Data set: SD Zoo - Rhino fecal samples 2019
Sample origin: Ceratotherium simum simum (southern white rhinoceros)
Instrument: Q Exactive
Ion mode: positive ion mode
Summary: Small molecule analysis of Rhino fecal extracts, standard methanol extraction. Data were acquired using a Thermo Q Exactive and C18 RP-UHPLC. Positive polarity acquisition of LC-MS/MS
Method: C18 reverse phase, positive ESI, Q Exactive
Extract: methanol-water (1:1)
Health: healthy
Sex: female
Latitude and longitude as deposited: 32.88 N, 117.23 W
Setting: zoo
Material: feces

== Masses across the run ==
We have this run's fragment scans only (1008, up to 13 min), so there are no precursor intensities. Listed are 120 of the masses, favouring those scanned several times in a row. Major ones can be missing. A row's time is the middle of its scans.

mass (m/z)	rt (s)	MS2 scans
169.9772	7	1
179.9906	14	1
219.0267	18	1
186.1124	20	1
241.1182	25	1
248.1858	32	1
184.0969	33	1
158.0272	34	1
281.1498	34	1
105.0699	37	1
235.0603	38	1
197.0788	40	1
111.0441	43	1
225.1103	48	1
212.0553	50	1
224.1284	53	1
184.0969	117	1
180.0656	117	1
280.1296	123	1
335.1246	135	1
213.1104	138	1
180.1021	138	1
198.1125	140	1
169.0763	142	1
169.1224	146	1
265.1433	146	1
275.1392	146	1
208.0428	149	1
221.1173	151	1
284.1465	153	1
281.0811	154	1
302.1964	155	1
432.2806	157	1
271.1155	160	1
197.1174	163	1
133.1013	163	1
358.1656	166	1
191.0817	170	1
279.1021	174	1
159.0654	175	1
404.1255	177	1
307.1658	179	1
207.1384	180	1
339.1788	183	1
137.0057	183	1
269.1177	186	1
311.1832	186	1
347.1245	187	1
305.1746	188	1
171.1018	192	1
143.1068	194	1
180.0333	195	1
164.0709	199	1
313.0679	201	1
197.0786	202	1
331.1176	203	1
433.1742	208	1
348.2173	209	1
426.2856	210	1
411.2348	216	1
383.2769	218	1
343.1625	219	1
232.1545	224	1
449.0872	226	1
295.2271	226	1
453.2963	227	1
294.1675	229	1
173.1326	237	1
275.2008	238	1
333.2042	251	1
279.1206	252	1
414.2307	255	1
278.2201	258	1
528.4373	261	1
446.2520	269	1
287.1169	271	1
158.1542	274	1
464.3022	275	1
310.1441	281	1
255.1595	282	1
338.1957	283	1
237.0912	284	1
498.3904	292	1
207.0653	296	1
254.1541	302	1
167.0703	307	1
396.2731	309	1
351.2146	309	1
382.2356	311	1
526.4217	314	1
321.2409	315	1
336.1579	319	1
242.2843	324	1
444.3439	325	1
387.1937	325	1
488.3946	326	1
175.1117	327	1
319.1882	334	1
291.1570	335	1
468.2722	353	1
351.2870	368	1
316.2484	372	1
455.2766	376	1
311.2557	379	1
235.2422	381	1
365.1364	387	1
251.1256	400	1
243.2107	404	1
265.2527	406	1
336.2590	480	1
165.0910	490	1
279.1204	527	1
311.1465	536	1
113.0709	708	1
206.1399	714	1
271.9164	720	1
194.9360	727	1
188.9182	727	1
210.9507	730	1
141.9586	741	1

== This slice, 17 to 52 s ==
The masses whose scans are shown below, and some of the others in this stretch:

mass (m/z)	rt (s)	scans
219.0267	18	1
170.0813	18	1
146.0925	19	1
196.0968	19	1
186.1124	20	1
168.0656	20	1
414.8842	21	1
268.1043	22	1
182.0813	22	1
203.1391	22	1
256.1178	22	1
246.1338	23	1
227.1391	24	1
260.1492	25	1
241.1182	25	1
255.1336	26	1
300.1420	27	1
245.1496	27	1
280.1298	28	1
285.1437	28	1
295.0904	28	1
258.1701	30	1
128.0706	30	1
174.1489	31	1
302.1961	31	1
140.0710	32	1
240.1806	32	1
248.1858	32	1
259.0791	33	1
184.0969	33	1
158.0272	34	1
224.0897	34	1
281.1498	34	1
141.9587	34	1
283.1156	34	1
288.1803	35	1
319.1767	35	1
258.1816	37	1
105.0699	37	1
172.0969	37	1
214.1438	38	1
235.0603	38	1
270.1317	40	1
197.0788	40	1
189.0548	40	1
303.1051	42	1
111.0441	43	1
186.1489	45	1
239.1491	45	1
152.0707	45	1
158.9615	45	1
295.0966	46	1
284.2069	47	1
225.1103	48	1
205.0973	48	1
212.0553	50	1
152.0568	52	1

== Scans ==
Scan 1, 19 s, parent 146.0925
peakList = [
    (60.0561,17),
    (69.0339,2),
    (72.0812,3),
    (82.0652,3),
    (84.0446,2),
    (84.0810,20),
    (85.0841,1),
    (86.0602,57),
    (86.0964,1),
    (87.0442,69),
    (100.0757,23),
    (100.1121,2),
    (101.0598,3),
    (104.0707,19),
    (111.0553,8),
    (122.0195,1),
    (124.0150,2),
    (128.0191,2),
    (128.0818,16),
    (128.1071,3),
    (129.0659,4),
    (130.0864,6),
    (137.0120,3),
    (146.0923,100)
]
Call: Ion formula C5H12N3O2+; adduct and structure open. Estimated probability 1.00. Class: Carboxylic acids and derivatives.
Peak formulas, by exact mass:
  146.0923: precursor
  129.0659: C5H9N2O2+
  128.0818: C5H10N3O+
  111.0553: C5H7N2O+
  104.0707: C4H10NO2+
  87.0442: C4H7O2+
  86.0602: C4H8NO+
  72.0812: C4H10N+

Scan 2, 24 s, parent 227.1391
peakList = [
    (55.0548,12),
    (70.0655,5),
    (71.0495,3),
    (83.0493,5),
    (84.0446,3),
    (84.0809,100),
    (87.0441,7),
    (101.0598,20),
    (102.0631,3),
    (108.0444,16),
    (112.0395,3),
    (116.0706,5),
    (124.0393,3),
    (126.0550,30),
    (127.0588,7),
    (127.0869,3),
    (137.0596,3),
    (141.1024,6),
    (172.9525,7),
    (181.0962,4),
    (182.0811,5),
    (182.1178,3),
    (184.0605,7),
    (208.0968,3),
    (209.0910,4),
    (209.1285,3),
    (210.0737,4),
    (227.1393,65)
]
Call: Likely formula C11H18N2O3 ([M+H]+, ion C11H19N2O3+). Estimated probability 0.83. Class: Carboxylic acids and derivatives.
Peak formulas, by exact mass:
  227.1393: precursor
  182.0811: C9H12NO3+
  141.1024: C7H13N2O+
  126.0550: C6H8NO2+
  116.0706: C5H10NO2+
  108.0444: C6H6NO+
  101.0598: C5H9O2+
  87.0441: C4H7O2+
  84.0809: C5H10N+
  83.0493: C5H7O+
  70.0655: C4H8N+
  55.0548: C4H7+

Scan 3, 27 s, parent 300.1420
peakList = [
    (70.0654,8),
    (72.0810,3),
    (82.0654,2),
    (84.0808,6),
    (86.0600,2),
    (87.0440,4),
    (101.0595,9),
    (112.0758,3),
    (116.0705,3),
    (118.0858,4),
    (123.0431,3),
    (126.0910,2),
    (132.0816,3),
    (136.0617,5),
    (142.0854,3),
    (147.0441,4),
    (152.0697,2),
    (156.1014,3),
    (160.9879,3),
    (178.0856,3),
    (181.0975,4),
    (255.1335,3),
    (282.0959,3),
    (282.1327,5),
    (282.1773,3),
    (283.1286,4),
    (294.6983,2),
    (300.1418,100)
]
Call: Ion formula C12H23NNaO6+; adduct and structure open. Another ion of the same compound would help confirm this. Estimated probability 0.97.
Peak formulas, by exact mass:
  300.1418: precursor
  178.0856: C10H12NO2+
  156.1014: C8H14NO2+
  147.0441: C9H7O2+
  142.0854: C7H12NO2+
  132.0816: C9H10N+
  126.0910: C7H12NO+
  118.0858: C5H12NO2+
  116.0705: C5H10NO2+
  112.0758: C6H10NO+
  101.0595: C5H9O2+
  87.0440: C4H7O2+
  86.0600: C4H8NO+
  84.0808: C5H10N+
  82.0654: C5H8N+
  72.0810: C4H10N+
  70.0654: C4H8N+

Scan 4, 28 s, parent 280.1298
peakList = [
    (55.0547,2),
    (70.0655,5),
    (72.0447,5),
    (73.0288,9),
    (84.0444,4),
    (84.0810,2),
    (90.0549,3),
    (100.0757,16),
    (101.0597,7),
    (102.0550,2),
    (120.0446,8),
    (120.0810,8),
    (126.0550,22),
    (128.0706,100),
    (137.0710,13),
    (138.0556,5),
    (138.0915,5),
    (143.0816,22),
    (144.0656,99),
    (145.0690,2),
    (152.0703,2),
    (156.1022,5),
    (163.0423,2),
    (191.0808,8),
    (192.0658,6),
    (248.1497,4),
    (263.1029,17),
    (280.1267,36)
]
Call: Tentative composition C13H18N3O4+. Another ion of the same compound would help confirm this. Estimated probability 0.68.
Peak formulas, by exact mass:
  280.1267: precursor
  263.1029: C13H15N2O4+
  192.0658: C10H10NO3+
  191.0808: C10H11N2O2+
  156.1022: C8H14NO2+
  144.0656: C6H10NO3+
  143.0816: C6H11N2O2+
  138.0915: C8H12NO+
  138.0556: C7H8NO2+
  137.0710: C7H9N2O+
  128.0706: C6H10NO2+
  126.0550: C6H8NO2+
  120.0810: C8H10N+
  120.0446: C7H6NO+
  101.0597: C5H9O2+
  100.0757: C5H10NO+
  73.0288: C3H5O2+
  72.0447: C3H6NO+
  70.0655: C4H8N+

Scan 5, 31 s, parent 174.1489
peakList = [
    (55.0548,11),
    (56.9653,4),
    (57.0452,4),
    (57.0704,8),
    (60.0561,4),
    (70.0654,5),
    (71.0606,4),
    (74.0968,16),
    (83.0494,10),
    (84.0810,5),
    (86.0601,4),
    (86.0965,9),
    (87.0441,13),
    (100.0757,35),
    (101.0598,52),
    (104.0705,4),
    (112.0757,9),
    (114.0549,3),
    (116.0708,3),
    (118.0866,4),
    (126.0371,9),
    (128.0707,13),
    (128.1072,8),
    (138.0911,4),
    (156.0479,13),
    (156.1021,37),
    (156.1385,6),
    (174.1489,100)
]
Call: Likely formula C9H19NO2 ([M+H]+, ion C9H20NO2+). Estimated probability 0.92.
Peak formulas, by exact mass:
  174.1489: precursor
  156.1385: C9H18NO+
  128.1072: C7H14NO+
  118.0866: C5H12NO2+
  116.0708: C5H10NO2+
  112.0757: C6H10NO+
  104.0705: C4H10NO2+
  101.0598: C5H9O2+
  100.0757: C5H10NO+
  87.0441: C4H7O2+
  86.0965: C5H12N+
  86.0601: C4H8NO+
  84.0810: C5H10N+
  83.0494: C5H7O+
  74.0968: C4H12N+
  70.0654: C4H8N+
  57.0704: C4H9+
  55.0548: C4H7+

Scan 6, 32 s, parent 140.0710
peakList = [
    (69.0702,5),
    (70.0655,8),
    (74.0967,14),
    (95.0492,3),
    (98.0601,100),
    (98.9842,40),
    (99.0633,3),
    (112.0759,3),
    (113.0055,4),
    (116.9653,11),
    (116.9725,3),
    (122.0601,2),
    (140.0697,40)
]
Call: Ion formula C7H10NO2+; adduct and structure open. Estimated probability 0.96.
Peak formulas, by exact mass:
  140.0697: precursor
  98.0601: C5H8NO+
  70.0655: C4H8N+
  69.0702: C5H9+
Candidates for C7H11NO3 [M+H-H2O]+, with the chance of each:
  2-oxo-1-pyrrolidinepropionate, O=C(O)CCN1CCCC1=O (0.44)
  something else (0.56)

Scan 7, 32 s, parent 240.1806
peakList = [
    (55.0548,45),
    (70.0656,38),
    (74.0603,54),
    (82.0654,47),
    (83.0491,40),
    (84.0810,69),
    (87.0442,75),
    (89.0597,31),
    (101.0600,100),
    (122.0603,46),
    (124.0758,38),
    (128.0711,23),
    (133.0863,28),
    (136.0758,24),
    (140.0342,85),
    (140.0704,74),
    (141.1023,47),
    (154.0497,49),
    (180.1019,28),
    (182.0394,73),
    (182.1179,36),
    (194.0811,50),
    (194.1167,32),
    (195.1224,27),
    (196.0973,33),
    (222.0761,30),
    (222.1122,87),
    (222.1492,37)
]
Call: Tentative composition C10H26NO5+. This spectrum alone may not be enough to confirm it.

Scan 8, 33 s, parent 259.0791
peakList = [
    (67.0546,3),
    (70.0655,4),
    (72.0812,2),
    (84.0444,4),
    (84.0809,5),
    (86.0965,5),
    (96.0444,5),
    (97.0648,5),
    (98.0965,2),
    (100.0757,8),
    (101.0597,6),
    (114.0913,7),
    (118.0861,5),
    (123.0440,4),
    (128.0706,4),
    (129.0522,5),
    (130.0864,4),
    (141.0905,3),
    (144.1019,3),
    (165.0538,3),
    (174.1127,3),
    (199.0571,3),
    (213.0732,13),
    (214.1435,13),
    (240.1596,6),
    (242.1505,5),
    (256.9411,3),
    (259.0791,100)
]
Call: Mass differences fit CH2O2 to 213.0732, C2H4O2 to 199.0571. Fragments with one fitting formula: 128.0706 C6H10NO2+, 123.0440 C7H7O2+, 101.0597 C5H9O2+, 100.0757 C5H10NO+, 97.0648 C6H9O+, 96.0444 C5H6NO+, 84.0809 C5H10N+, 84.0444 C4H6NO+, 72.0812 C4H10N+, 70.0655 C4H8N+, 67.0546 C5H7+. Commonly read as 84.0809 (lysine or pipecolate immonium), 84.0444 (glutamate or glutamine fragment), 70.0655 (proline immonium), though other structures fit. No confident formula. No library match.

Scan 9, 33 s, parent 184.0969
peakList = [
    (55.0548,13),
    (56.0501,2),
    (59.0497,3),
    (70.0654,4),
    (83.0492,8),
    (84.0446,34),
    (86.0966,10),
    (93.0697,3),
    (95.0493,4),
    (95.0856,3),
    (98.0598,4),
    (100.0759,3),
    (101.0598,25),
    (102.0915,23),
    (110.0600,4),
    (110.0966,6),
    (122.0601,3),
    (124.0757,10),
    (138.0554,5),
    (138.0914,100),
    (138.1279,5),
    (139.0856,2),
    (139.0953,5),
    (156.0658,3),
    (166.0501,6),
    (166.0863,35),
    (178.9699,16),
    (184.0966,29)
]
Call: Ion formula C9H14NO3+; adduct and structure open. Estimated probability 1.00.
Peak formulas, by exact mass:
  184.0966: precursor
  166.0863: C9H12NO2+
  138.0914: C8H12NO+
  138.0554: C7H8NO2+
  124.0757: C7H10NO+
  110.0966: C7H12N+
  110.0600: C6H8NO+
  102.0915: C5H12NO+
  101.0598: C5H9O2+
  98.0598: C5H8NO+
  86.0966: C5H12N+
  84.0446: C4H6NO+
  83.0492: C5H7O+
  55.0548: C4H7+

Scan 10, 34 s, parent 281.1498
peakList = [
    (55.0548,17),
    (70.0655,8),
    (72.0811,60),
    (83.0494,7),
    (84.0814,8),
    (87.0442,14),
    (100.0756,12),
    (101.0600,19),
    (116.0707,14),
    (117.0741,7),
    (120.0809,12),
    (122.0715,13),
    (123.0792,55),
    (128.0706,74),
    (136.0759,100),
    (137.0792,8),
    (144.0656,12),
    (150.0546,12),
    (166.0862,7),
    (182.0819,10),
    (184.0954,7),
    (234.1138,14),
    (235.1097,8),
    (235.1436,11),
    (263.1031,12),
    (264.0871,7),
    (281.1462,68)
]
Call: Likely formula C14H20N2O4 ([M+H]+, ion C14H21N2O4+). Estimated probability 0.98.
Peak formulas, by exact mass:
  235.1436: C13H19N2O2+
  182.0819: C9H12NO3+
  166.0862: C9H12NO2+
  150.0546: C8H8NO2+
  144.0656: C6H10NO3+
  136.0759: C8H10NO+
  128.0706: C6H10NO2+
  120.0809: C8H10N+
  116.0707: C5H10NO2+
  101.0600: C5H9O2+
  100.0756: C5H10NO+
  87.0442: C4H7O2+
  84.0814: C5H10N+
  83.0494: C5H7O+
  72.0811: C4H10N+
  70.0655: C4H8N+
  55.0548: C4H7+

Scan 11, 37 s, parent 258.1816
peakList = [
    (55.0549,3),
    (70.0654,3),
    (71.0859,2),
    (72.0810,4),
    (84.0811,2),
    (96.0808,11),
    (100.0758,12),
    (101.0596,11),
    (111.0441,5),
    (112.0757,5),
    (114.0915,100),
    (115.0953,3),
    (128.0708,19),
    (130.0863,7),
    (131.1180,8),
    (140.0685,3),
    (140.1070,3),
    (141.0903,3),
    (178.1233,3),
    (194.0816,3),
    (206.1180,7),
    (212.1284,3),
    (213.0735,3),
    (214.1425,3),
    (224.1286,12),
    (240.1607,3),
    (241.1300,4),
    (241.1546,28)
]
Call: Likely formula C12H23N3O3 ([M+H]+, ion C12H24N3O3+). Estimated probability 0.94. Class: Fatty Acyls.
Peak formulas, by exact mass:
  241.1546: C12H21N2O3+
  131.1180: C6H15N2O+
  130.0863: C6H12NO2+
  128.0708: C6H10NO2+
  114.0915: C6H12NO+
  112.0757: C6H10NO+
  111.0441: C6H7O2+
  101.0596: C5H9O2+
  100.0758: C5H10NO+
  96.0808: C6H10N+
Candidates for C12H23N3O3 [M+H]+, with the chance of each:
  NC(=O)CCCCCNC(=O)CCCCC(N)=O (in silico) (0.18)
  something else (0.82)

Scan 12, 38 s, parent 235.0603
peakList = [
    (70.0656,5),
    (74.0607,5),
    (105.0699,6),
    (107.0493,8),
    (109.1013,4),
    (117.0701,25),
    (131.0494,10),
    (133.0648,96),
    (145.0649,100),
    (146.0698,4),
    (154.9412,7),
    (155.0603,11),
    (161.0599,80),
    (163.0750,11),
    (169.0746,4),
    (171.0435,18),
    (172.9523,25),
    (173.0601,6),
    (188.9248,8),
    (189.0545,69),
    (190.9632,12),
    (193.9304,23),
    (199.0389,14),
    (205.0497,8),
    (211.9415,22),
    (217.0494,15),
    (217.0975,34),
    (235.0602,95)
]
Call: Likely formula C12H10O5 ([M+H]+, ion C12H11O5+). Estimated probability 0.84.
Peak formulas, by exact mass:
  235.0602: precursor
  217.0494: C12H9O4+
  205.0497: C11H9O4+
  199.0389: C12H7O3+
  189.0545: C11H9O3+
  173.0601: C11H9O2+
  171.0435: C11H7O2+
  163.0750: C10H11O2+
  161.0599: C10H9O2+
  145.0649: C10H9O+
  133.0648: C9H9O+
  131.0494: C9H7O+
  117.0701: C9H9+
  107.0493: C7H7O+
  105.0699: C8H9+

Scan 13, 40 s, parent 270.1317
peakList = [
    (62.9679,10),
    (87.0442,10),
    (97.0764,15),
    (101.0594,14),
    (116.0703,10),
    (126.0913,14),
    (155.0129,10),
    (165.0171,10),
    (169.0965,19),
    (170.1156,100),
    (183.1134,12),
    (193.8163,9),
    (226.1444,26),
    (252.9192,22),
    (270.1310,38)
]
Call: Likely formula C11H21NO5 ([M+Na]+, ion C11H21NNaO5+). Estimated probability 0.87. Class: Fatty Acyls. Another ion of the same compound would help confirm this.
Peak formulas, by exact mass:
  270.1310: precursor
  170.1156: C7H17NNaO2+
  126.0913: C7H12NO+
  116.0703: C5H10NO2+
  101.0594: C5H9O2+
  87.0442: C4H7O2+

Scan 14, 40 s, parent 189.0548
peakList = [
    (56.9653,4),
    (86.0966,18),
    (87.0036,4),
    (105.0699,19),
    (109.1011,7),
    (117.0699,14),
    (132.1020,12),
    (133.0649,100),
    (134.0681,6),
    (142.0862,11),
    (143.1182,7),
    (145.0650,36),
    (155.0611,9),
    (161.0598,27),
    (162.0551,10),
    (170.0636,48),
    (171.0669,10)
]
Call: Mass differences fit CO to 161.0598, CO2 to 145.0650. Fragments with one fitting formula: 142.0862 C7H12NO2+, 117.0699 C9H9+. No confident formula. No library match.

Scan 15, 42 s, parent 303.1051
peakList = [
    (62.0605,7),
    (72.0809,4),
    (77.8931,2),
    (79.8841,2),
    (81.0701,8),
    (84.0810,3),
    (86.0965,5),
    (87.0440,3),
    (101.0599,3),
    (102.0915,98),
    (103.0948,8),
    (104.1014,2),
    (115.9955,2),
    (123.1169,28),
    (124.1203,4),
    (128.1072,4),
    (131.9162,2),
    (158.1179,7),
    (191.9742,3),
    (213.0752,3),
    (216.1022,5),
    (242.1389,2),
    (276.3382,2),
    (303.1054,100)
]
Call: Fragments with one fitting formula: 123.1169 C9H15+, 102.0915 C5H12NO+, 86.0965 C5H12N+, 81.0701 C6H9+, 62.0605 C2H8NO+. No confident formula. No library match.

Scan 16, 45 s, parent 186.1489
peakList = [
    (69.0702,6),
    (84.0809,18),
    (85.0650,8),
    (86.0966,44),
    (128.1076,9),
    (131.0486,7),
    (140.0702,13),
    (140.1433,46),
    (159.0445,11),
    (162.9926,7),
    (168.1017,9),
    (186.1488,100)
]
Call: Likely formula C10H19NO2 ([M+H]+, ion C10H20NO2+). Estimated probability 0.92. Class: Carboxylic acids and derivatives.
Peak formulas, by exact mass:
  186.1488: precursor
  140.1433: C9H18N+
  128.1076: C7H14NO+
  86.0966: C5H12N+
  85.0650: C5H9O+
  84.0809: C5H10N+
  69.0702: C5H9+

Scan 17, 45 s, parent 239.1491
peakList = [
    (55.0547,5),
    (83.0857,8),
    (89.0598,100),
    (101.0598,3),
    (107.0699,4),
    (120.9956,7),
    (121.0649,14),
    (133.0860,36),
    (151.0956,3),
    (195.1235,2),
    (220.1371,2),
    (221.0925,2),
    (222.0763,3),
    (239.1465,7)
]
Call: Ion formula C10H23O6+; adduct and structure open. Estimated probability 0.99. Class: Organooxygen compounds. Possibly formed in the source.
Peak formulas, by exact mass:
  239.1465: precursor
  133.0860: C6H13O3+
  121.0649: C8H9O+
  107.0699: C4H11O3+
  89.0598: C4H9O2+
  83.0857: C6H11+
  55.0547: C4H7+

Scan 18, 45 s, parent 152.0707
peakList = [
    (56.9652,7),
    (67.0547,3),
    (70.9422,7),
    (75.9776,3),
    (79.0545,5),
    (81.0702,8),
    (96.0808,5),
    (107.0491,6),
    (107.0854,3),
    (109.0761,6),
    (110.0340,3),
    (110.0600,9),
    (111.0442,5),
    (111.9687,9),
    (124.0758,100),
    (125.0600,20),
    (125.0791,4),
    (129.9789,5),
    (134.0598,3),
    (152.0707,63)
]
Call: Ion formula C8H10NO2+; adduct and structure open. Estimated probability 1.00.
Peak formulas, by exact mass:
  152.0707: precursor
  125.0600: C7H9O2+
  124.0758: C7H10NO+
  111.0442: C6H7O2+
  110.0600: C6H8NO+
  107.0491: C7H7O+
  96.0808: C6H10N+
  81.0702: C6H9+
  79.0545: C6H7+

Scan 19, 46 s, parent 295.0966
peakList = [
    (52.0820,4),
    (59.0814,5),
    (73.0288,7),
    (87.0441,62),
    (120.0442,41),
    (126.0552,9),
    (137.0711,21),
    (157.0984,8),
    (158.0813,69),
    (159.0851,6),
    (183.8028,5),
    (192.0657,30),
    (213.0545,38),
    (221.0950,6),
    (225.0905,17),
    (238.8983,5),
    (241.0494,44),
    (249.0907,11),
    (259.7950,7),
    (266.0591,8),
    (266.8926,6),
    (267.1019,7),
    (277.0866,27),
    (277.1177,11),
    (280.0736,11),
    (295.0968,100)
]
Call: Tentative composition C18H15O4+. Estimated probability 0.50.
Peak formulas, by exact mass:
  295.0968: precursor
  280.0736: C17H12O4+•
  277.0866: C18H13O3+
  267.1019: C17H15O3+
  249.0907: C17H13O2+
  241.0494: C14H9O4+
  225.0905: C15H13O2+
  213.0545: C13H9O3+
  87.0441: C4H7O2+
  73.0288: C3H5O2+
Candidates for C18H14O4 [M+H]+, with the chance of each:
  C=C(C)C1Cc2c(ccc3c(=O)c4cccc(O)c4oc23)O1 (0.08)
  Dehydrocycloguanandin, CC1(C)C=Cc2ccc3c(=O)c4c(O)cccc4oc3c2O1 (0.06)
  something else (0.86)

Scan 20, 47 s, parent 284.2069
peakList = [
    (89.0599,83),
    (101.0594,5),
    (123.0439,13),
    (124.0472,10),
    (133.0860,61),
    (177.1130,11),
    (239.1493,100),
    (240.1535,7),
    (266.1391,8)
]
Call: Tentatively 3,6,9,12,15-Pentaoxaheptadecan-1-ol, CCOCCOCCOCCOCCOCCO (C12H26O6, [M+NH4]+). Estimated probability 0.54. Class: Organooxygen compounds.
Peak formulas, by exact mass:
  239.1493: C10H23O6+
  133.0860: C6H13O3+
  123.0439: C7H7O2+
  101.0594: C5H9O2+
  89.0599: C4H9O2+
Candidates for C12H26O6 [M+NH4]+, with the chance of each:
  3,6,9,12,15-Pentaoxaheptadecan-1-ol, CCOCCOCCOCCOCCOCCO (0.54)
  something else (0.46)

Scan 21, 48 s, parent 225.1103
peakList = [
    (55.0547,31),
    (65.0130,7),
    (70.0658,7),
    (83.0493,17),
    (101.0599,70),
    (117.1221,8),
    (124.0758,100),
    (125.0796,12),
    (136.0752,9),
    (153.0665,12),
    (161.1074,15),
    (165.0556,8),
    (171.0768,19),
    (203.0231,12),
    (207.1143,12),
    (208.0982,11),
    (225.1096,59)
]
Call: Fragments with one fitting formula: 171.0768 C7H11N2O3+, 161.1074 C10H13N2+, 153.0665 C7H9N2O2+, 101.0599 C5H9O2+, 83.0493 C5H7O+, 55.0547 C4H7+. No confident formula. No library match.

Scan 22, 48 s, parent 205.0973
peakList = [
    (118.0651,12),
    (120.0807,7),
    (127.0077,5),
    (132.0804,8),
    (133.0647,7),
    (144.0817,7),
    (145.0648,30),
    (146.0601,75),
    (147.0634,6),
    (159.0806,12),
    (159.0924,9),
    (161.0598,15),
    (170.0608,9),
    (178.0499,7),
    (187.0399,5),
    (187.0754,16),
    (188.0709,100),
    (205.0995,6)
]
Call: C11H12N2O2, [M+H]+: Tryptophan or an isomer (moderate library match). NC(Cc1c[nH]c2ccccc12)C(=O)O Could also be O=C(O)CNCc1c[nH]c2ccccc12.
Peak formulas, by exact mass:
  205.0995: precursor
  188.0709: C11H10NO2+
  170.0608: C11H8NO+
  159.0924: C10H11N2+
  146.0601: C9H8NO+
  144.0817: C10H10N+
  132.0804: C9H10N+
  118.0651: C8H8N+

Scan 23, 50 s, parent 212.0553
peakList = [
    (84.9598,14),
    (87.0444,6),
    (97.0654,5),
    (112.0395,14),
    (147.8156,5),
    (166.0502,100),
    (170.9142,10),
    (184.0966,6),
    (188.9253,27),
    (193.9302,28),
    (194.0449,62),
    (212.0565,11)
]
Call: Likely formula C9H9NO5 ([M+H]+, ion C9H10NO5+). Estimated probability 0.99.
Peak formulas, by exact mass:
  212.0565: precursor
  194.0449: C9H8NO4+
  166.0502: C8H8NO3+
  112.0395: C5H6NO2+
  97.0654: C6H9O+
  87.0444: C4H7O2+
Candidates for C9H9NO5 [M+H]+, with the chance of each:
  DIMBOA, COc1ccc2c(c1)OC(O)C(=O)N2O (0.35)
  4-(3,5-dihydroxy-2-pyridinyl)-4-oxobutanoic acid, O=C(O)CCC(=O)c1ncc(O)cc1O (0.04)
  O=C(O)CNc1cc(C(=O)O)ccc1O (in silico) (0.03)
  something else (0.58)

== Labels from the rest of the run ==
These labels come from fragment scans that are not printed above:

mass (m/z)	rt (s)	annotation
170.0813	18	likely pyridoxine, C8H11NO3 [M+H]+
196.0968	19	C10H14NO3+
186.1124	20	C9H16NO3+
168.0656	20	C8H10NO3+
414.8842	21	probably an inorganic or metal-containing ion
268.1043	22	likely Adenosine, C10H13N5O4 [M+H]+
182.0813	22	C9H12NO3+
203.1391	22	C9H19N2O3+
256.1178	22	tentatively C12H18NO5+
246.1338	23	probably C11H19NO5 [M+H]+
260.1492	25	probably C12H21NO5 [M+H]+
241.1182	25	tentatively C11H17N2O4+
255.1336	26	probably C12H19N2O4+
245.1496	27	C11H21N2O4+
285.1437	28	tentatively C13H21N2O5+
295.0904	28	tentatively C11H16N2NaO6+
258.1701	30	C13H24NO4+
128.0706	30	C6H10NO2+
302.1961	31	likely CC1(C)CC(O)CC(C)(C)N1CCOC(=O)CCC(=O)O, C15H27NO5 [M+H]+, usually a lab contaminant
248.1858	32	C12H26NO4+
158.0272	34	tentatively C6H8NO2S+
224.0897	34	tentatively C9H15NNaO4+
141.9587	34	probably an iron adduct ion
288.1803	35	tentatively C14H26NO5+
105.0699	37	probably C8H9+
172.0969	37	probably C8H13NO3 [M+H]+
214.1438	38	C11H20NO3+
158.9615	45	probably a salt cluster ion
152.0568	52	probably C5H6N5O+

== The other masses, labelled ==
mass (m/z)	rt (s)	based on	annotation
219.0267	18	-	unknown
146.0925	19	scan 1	C5H12N3O2+
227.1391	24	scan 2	probably C11H18N2O3 [M+H]+
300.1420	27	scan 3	probably C12H23NNaO6+
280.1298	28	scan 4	tentatively C13H18N3O4+
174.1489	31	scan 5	probably C9H19NO2 [M+H]+
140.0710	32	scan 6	C7H10NO2+
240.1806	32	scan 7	tentatively C10H26NO5+
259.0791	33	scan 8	unknown
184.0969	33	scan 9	C9H14NO3+
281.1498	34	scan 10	probably C14H20N2O4 [M+H]+
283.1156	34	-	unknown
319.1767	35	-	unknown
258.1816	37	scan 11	probably C12H23N3O3 [M+H]+
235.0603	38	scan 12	probably C12H10O5 [M+H]+
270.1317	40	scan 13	probably C11H21NO5 [M+Na]+
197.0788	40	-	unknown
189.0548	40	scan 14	unknown
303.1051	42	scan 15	unknown
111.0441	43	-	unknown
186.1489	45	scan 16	probably C10H19NO2 [M+H]+
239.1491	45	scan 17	C10H23O6+
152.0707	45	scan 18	C8H10NO2+
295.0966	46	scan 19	tentatively C18H15O4+
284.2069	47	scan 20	tentatively 3,6,9,12,15-Pentaoxaheptadecan-1-ol, C12H26O6 [M+NH4]+, usually a lab contaminant
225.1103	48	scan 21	unknown
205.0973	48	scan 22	tentatively Tryptophan or an isomer, C11H12N2O2 [M+H]+
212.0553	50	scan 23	probably C9H9NO5 [M+H]+